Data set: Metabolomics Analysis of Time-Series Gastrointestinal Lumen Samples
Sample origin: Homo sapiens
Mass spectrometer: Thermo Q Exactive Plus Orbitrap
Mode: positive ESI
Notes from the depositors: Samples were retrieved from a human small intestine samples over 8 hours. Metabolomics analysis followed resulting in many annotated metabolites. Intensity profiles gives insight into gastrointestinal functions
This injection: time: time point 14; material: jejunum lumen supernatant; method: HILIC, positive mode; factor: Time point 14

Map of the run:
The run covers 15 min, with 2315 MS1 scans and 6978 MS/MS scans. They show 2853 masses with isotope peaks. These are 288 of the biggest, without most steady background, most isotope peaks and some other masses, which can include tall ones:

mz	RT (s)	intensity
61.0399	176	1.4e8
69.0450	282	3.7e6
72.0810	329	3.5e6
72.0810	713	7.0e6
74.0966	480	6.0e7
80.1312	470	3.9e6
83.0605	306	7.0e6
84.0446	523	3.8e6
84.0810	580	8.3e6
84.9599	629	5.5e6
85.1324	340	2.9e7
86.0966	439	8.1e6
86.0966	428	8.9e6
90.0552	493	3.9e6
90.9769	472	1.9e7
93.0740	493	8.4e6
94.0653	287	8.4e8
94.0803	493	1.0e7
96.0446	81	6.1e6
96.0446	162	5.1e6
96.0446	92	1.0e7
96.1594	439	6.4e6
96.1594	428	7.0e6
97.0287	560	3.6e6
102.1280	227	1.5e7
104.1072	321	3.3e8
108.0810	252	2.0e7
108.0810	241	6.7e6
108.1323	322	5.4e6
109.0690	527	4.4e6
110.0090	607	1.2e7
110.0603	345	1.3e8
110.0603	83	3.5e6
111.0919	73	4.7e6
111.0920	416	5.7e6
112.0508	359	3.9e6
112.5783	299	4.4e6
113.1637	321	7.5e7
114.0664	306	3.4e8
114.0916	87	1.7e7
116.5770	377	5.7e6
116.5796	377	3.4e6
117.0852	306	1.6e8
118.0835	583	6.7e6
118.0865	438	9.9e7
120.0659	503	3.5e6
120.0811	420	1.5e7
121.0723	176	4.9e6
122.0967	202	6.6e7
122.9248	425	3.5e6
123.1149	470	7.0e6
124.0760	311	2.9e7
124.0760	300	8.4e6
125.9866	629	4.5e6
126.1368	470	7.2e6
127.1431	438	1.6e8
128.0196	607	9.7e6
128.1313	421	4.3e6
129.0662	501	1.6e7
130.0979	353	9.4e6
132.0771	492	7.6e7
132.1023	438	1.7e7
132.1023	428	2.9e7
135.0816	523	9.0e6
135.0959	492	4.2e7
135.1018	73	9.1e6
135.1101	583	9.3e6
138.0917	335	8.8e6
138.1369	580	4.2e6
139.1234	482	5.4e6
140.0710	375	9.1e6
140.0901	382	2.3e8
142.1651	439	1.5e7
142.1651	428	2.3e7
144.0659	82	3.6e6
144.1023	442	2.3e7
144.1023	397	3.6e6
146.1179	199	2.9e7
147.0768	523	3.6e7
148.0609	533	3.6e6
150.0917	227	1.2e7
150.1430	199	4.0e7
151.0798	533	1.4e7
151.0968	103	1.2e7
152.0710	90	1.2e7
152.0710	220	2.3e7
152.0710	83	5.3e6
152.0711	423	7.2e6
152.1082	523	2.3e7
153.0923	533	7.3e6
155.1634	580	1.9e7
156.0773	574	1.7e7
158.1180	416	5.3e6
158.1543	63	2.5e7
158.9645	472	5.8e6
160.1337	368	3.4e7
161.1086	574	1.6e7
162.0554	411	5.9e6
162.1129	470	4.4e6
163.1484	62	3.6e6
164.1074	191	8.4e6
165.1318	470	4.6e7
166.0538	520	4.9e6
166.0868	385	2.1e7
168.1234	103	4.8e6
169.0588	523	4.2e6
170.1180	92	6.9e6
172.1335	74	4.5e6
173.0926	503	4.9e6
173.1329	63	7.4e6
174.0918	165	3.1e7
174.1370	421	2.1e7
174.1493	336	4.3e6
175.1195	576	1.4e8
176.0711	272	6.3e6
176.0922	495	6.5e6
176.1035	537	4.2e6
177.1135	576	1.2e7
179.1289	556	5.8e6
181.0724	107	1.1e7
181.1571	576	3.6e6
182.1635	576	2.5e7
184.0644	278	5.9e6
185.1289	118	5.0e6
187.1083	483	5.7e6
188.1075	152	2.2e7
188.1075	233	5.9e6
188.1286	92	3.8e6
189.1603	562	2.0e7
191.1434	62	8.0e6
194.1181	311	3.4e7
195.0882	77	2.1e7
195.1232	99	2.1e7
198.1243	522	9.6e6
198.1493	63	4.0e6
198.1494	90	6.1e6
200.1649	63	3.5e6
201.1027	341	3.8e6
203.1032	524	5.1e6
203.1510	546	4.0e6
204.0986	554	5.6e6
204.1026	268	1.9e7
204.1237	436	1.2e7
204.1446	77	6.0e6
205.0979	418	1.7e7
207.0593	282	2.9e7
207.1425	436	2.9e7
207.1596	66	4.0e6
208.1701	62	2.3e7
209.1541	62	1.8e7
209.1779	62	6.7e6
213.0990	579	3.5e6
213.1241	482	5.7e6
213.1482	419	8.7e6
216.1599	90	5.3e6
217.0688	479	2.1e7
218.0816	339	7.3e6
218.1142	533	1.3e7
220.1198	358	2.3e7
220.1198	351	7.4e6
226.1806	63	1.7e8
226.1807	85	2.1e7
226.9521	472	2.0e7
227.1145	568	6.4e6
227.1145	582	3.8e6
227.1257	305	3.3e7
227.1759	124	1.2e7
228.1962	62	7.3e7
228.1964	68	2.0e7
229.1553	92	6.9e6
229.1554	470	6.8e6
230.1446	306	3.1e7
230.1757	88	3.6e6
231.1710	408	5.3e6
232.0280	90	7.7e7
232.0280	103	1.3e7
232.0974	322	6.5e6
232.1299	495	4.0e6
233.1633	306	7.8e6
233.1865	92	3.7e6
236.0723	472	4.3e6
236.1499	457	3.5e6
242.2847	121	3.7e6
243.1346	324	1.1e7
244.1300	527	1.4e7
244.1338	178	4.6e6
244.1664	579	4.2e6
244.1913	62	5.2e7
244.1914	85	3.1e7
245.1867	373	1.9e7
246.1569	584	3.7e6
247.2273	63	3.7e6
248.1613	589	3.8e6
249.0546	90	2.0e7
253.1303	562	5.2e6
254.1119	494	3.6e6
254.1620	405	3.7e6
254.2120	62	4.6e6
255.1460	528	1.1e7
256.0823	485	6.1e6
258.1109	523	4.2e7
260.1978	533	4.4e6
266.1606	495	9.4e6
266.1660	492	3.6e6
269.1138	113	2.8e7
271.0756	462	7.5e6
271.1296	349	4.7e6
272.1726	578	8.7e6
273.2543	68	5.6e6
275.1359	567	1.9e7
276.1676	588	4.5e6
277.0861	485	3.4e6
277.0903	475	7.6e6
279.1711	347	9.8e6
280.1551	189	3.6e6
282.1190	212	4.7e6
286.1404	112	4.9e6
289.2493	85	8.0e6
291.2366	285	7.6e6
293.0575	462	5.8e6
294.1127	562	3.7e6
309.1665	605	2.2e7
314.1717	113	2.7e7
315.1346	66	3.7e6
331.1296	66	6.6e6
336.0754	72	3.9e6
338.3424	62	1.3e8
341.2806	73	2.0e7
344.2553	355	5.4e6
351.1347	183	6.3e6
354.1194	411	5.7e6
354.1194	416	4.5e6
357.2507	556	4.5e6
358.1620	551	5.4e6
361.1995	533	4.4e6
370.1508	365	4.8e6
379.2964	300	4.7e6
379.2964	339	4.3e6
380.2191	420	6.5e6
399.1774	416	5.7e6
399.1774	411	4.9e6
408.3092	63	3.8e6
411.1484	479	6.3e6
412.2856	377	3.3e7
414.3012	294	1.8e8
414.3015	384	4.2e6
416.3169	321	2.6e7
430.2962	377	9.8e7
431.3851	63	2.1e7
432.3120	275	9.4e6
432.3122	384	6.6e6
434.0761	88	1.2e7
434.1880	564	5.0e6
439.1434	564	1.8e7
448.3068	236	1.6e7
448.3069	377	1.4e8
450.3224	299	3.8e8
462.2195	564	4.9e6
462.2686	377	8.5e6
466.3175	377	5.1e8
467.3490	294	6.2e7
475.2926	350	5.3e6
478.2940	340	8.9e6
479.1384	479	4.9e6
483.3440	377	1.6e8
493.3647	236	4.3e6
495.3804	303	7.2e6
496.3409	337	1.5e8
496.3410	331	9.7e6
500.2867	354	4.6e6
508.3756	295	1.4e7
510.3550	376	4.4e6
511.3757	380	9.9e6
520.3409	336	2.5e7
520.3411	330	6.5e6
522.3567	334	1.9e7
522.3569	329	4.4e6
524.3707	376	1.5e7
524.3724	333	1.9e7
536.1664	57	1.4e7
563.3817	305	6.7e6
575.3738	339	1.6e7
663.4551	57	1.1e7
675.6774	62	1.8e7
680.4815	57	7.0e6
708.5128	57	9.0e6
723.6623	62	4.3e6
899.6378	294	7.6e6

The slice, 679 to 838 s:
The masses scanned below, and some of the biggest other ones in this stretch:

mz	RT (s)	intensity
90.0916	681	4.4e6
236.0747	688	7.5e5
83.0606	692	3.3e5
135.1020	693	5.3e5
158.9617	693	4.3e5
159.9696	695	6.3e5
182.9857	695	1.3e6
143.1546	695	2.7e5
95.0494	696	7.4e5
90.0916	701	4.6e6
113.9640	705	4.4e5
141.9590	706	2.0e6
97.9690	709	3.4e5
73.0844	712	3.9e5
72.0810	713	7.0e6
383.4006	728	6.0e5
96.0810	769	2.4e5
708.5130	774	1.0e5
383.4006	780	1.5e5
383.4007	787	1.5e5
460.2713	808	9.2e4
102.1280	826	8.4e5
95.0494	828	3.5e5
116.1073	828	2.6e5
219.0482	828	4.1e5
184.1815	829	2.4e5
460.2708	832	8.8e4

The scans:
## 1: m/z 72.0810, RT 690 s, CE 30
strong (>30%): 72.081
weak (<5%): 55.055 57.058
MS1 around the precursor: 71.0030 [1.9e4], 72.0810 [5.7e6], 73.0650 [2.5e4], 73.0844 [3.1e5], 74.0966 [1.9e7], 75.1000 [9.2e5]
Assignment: Likely formula C4H9N ([M+H]+, ion C4H10N+).
Candidates, with the chance of each: Pyrrolidine, C1CCNC1 as [M+H]+ (0.25); 1-amino-2-methylpropan-2-ol, CC(C)(O)CN as [M+H-H2O]+ (0.05); not listed (0.70)
Fragment ions: 72.081: precursor; 55.055: C4H7+ (loss of NH3)

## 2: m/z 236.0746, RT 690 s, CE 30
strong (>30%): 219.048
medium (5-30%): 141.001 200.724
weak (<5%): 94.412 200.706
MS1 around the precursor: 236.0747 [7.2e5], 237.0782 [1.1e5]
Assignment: Best structure, with high confidence: Diphenylsulfone, O=S(=O)(c1ccccc1)c1ccccc1 (C12H10O2S, [M+NH4]+). Likely class: Benzene and substituted derivatives.
Candidates for C12H10O2S [M+NH4]+, with the chance of each: Diphenylsulfone, O=S(=O)(c1ccccc1)c1ccccc1 (0.95); not listed (0.05)
Fragment ions: 219.048: C12H11O2S+ (loss of NH3); 141.001: C6H5O2S+ from *S(=O)(=O)c1ccccc1

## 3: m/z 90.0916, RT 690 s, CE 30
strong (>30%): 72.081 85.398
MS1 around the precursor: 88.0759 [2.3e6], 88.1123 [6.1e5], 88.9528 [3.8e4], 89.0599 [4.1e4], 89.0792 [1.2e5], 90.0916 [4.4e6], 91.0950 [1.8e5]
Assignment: Likely formula C4H11NO ([M+H]+, ion C4H12NO+). This scan alone may not settle the call.
Candidates for C4H11NO [M+H]+, with the chance of each: Dimethylethanolamine, CN(C)CCO (0.34); 2-(ethylamino)ethanol, CCNCCO (0.09); propan-2-yloxymethanamine, CC(C)OCN (0.07); not listed (0.50)
Fragment ions: 72.081: C4H10N+ (loss of H2O)

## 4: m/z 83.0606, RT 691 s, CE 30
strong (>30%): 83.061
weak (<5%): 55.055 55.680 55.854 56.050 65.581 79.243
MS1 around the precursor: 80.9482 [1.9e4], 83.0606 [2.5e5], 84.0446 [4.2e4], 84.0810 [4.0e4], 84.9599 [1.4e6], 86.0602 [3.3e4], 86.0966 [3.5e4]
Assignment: Likely formula C4H6N2 ([M+H]+, ion C4H7N2+).

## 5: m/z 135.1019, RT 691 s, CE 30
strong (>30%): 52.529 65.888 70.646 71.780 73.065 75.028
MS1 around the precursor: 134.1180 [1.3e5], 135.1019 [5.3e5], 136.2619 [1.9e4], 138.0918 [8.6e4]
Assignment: Likely formula C6H14O3 ([M+H]+, ion C6H15O3+). Some main peaks are unassigned, so the spectrum may be mixed.

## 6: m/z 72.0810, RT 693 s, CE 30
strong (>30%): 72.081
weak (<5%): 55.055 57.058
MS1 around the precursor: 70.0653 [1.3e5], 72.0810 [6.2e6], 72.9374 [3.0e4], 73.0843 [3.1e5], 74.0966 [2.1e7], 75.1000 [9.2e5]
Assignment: The ion is C4H10N+.
Fragment ions: 72.081: precursor; 55.055: C4H7+ (loss of NH3)

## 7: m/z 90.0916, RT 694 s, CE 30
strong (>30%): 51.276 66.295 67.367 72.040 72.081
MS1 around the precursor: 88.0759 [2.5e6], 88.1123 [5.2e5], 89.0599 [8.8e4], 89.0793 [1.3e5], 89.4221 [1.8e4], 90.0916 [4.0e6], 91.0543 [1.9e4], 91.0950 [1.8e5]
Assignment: The ion is C4H12NO+. This scan alone may not settle the call. Some main peaks are unassigned, so the spectrum may be mixed.

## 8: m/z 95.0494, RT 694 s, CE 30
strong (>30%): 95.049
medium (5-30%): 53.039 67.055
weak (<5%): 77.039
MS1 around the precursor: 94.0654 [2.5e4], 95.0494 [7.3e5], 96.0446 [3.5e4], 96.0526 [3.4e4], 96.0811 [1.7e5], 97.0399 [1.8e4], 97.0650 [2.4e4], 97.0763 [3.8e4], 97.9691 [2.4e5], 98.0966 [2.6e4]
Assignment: Likely formula C6H6O ([M+H]+, ion C6H7O+).
Candidates for C6H6O [M+H]+, with the chance of each: Phenol, Oc1ccccc1 (0.43); not listed (0.57)
Fragment ions: 95.049: precursor; 77.039: C6H5+ (loss of H2O); 67.055: C5H7+ (loss of CO); 53.039: C4H5+ (loss of C2H2O)

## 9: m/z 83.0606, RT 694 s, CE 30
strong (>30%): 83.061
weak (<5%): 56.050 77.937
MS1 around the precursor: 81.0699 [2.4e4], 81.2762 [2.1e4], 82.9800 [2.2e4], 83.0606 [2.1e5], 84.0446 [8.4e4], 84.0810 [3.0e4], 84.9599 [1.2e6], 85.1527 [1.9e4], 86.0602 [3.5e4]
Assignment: Likely formula C4H6N2 ([M+H]+, ion C4H7N2+). This scan alone may not settle the call.
Candidates for C4H6N2 [M+H]+, with the chance of each: Fomepizole, Cc1cn[nH]c1 (0.31); 4-methylimidazole, Cc1cnc[nH]1 (0.05); N-methylpyrazole, Cn1cccn1 (0.03); 5-methyl-1H-pyrazole, Cc1ccn[nH]1 (0.03); 1-Methylimidazole, Cn1ccnc1 (0.03); not listed (0.55)
Fragment ions: 83.061: precursor; 56.050: C3H6N+ (loss of HCN)

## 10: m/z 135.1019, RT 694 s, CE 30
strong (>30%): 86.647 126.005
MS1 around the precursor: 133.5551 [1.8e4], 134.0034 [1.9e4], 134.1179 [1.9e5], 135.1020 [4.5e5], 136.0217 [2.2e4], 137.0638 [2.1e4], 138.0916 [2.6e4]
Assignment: The ion is C6H15O3+. This scan alone may not settle the call. Some main peaks are unassigned, so the spectrum may be mixed.

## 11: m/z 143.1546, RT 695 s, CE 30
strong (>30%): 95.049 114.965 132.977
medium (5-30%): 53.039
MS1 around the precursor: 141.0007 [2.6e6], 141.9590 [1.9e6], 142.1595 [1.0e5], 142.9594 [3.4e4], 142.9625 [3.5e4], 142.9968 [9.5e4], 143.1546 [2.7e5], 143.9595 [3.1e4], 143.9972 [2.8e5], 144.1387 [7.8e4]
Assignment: Best ion formula, uncertain: C8H19N2+. This scan alone may not settle the call. Some main peaks are unassigned, so the spectrum may be mixed.

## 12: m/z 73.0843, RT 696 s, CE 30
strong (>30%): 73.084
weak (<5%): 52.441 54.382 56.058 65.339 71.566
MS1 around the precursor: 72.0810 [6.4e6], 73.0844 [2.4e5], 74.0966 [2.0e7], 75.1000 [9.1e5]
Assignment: The ion is C4H10N+. The selected precursor is its M+1 isotope peak.

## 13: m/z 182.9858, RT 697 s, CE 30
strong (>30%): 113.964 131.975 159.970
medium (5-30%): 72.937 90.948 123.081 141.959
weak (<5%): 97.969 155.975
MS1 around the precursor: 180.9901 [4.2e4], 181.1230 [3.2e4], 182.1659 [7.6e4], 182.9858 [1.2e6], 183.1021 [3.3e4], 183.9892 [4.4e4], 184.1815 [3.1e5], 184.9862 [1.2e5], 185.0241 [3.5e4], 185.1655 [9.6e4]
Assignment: Likely inorganic or metal-containing ion.

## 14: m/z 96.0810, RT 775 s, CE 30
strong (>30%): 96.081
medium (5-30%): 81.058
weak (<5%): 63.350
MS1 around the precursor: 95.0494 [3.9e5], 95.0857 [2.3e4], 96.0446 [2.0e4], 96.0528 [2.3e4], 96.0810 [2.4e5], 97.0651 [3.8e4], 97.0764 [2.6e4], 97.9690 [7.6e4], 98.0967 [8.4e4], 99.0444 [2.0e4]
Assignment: Likely formula C6H9N ([M+H]+, ion C6H10N+). This scan alone may not settle the call.
Candidates for C6H9N [M+H]+, with the chance of each: 2,5-Dimethyl-1H-pyrrole, Cc1ccc(C)[nH]1 (0.37); not listed (0.63)

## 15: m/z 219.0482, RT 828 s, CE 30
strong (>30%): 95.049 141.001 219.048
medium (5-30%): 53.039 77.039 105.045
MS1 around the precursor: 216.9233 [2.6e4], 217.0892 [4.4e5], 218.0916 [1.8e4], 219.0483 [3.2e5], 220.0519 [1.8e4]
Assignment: Likely formula C12H10O2S ([M+H]+, ion C12H11O2S+). Likely class: Benzene and substituted derivatives.
Candidates for C12H10O2S [M+H]+, with the chance of each: Diphenylsulfone, O=S(=O)(c1ccccc1)c1ccccc1 (0.47); not listed (0.53)
Fragment ions: 219.048: precursor; 141.001: C6H5O2S+ (loss of C6H6); 95.049: C6H7O+ (loss of C6H4OS); 77.039: C6H5+ (loss of C6H6O2S); 53.039: C4H5+ (loss of C8H6O2S)

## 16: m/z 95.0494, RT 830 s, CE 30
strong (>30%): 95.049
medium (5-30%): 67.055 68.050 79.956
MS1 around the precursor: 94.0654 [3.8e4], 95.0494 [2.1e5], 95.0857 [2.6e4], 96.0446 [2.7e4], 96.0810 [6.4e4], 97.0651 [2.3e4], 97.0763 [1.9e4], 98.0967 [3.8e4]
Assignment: Best ion formula, uncertain: C6H7O+.

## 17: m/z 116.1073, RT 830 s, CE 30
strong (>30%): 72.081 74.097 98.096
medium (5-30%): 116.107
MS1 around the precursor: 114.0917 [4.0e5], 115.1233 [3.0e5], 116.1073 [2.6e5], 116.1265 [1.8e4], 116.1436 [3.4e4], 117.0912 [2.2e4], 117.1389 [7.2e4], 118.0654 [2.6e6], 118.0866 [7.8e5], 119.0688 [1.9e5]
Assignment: The ion is C6H14NO+.
Fragment ions: 116.107: precursor; 98.096: C6H12N+ (loss of H2O); 74.097: C4H12N+ (loss of C2H2O); 72.081: C4H10N+ (loss of C2H4O)

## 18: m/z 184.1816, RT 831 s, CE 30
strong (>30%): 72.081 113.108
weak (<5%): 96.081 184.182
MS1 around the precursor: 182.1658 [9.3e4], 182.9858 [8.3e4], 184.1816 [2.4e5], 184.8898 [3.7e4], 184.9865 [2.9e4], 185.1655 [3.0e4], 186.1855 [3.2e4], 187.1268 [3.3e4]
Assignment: The ion is C10H22N3+.
Fragment ions: 184.182: precursor; 113.108: C6H13N2+ (loss of C4H9N); 96.081: C6H10N+ (loss of C4H12N2); 72.081: C4H10N+ (loss of C6H12N2)

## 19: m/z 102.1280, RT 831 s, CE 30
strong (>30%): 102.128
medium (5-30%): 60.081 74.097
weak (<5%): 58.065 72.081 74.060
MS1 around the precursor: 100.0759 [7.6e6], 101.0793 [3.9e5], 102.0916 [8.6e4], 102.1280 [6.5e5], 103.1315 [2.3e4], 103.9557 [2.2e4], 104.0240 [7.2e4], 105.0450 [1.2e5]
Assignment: The ion is C6H16N+. Likely class: Organonitrogen compounds.
Fragment ions: 102.128: precursor; 74.097: C4H12N+ (loss of C2H4); 72.081: C4H10N+ (loss of C2H6); 60.081: C3H10N+ (loss of C3H6); 58.065: C3H8N+ (loss of C3H8)

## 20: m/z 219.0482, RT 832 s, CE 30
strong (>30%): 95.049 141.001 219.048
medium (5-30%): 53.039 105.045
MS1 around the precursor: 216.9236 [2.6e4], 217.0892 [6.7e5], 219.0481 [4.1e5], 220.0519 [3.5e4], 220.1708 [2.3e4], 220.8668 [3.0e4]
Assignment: Likely formula C12H10O2S ([M+H]+, ion C12H11O2S+). Likely class: Benzene and substituted derivatives.
Candidates for C12H10O2S [M+H]+, with the chance of each: Diphenylsulfone, O=S(=O)(c1ccccc1)c1ccccc1 (0.47); not listed (0.53)
Fragment ions: 219.048: precursor; 141.001: C6H5O2S+ (loss of C6H6); 95.049: C6H7O+ (loss of C6H4OS); 53.039: C4H5+ (loss of C8H6O2S)

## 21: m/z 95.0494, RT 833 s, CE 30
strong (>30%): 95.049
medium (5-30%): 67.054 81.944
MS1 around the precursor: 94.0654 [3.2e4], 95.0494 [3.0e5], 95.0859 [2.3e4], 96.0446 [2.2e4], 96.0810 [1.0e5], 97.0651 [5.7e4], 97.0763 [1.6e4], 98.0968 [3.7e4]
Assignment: The ion is C6H7O+. This scan alone may not settle the call.
Candidates, with the chance of each: 2-(2-methylidenecyclopropylidene)acetaldehyde, C=C1CC1=CC=O as [M+H]+ (0.11); 5-Methylfurfuryl alcohol, Cc1ccc(CO)o1 as [M+H-H2O]+ (0.04); not listed (0.85)
Fragment ions: 95.049: precursor; 67.054: C5H7+ (loss of CO)

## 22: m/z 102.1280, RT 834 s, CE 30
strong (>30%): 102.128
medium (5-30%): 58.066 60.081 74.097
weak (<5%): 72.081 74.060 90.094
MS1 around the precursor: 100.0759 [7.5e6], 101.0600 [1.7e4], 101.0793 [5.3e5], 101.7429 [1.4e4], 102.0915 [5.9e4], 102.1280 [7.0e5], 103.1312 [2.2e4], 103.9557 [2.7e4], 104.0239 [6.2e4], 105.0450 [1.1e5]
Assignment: The ion is C6H16N+. Likely class: Organonitrogen compounds.
Fragment ions: 102.128: precursor; 74.097: C4H12N+ (loss of C2H4); 72.081: C4H10N+ (loss of C2H6); 60.081: C3H10N+ (loss of C3H6); 58.066: C3H8N+ (loss of C3H8)

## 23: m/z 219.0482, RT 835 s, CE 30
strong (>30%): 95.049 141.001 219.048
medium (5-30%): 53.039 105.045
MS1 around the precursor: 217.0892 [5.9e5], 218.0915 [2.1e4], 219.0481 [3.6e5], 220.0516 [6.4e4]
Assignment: Likely formula C12H10O2S ([M+H]+, ion C12H11O2S+). Likely class: Benzene and substituted derivatives.
Candidates for C12H10O2S [M+H]+, with the chance of each: Diphenylsulfone, O=S(=O)(c1ccccc1)c1ccccc1 (0.47); not listed (0.53)
Fragment ions: 219.048: precursor; 141.001: C6H5O2S+ (loss of C6H6); 95.049: C6H7O+ (loss of C6H4OS); 53.039: C4H5+ (loss of C8H6O2S)

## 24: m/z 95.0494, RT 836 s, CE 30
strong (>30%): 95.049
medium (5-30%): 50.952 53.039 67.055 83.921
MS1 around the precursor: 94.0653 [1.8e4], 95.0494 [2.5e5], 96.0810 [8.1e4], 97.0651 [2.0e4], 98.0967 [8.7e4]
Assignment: The ion is C6H7O+.
Candidates for C6H6O [M+H]+, with the chance of each: bicyclo[3.1.0]hex-1(5)-en-6-one, O=c1c2c1CCC2 (0.06); 3-methylpenta-1,2,4-trien-1-one, C=CC(C)=C=C=O (0.06); not listed (0.88)
Fragment ions: 95.049: precursor; 67.055: C5H7+ (loss of CO); 53.039: C4H5+ (loss of C2H2O)

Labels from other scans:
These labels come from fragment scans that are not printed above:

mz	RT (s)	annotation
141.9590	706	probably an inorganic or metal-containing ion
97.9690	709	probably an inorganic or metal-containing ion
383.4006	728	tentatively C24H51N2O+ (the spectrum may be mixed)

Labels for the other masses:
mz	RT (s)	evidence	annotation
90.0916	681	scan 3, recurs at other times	probably C4H11NO [M+H]+ (perhaps background, or a peak's tail)
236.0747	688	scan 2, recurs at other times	Diphenylsulfone, C12H10O2S [M+NH4]+, usually a lab contaminant (perhaps background, or a peak's tail)
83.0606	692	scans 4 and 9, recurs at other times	probably C4H6N2 [M+H]+ (perhaps background, or a peak's tail)
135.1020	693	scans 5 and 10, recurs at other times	probably C6H14O3 [M+H]+ (the spectrum may be mixed) (perhaps background, or a peak's tail)
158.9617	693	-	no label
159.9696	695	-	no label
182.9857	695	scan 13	probably an inorganic or metal-containing ion
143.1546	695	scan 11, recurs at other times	tentatively C8H19N2+ (the spectrum may be mixed) (perhaps background, or a peak's tail)
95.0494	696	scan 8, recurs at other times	probably C6H6O [M+H]+ (perhaps background, or a peak's tail)
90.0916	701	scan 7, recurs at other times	probably C4H12NO+ (the spectrum may be mixed) (perhaps background, or a peak's tail)
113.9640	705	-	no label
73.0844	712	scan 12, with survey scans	probably an isotope peak of 72.0810
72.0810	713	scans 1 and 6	probably C4H9N [M+H]+
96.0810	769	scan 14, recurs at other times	probably C6H9N [M+H]+ (perhaps background, or a peak's tail)
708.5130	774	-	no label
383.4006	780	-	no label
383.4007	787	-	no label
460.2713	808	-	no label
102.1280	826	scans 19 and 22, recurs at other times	C6H16N+ (perhaps background, or a peak's tail)
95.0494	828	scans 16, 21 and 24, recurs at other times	tentatively C6H7O+ (perhaps background, or a peak's tail)
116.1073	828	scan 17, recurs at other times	C6H14NO+ (perhaps background, or a peak's tail)
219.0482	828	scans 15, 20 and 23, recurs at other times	probably C12H10O2S [M+H]+ (perhaps background, or a peak's tail)
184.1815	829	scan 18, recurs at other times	C10H22N3+ (perhaps background, or a peak's tail)
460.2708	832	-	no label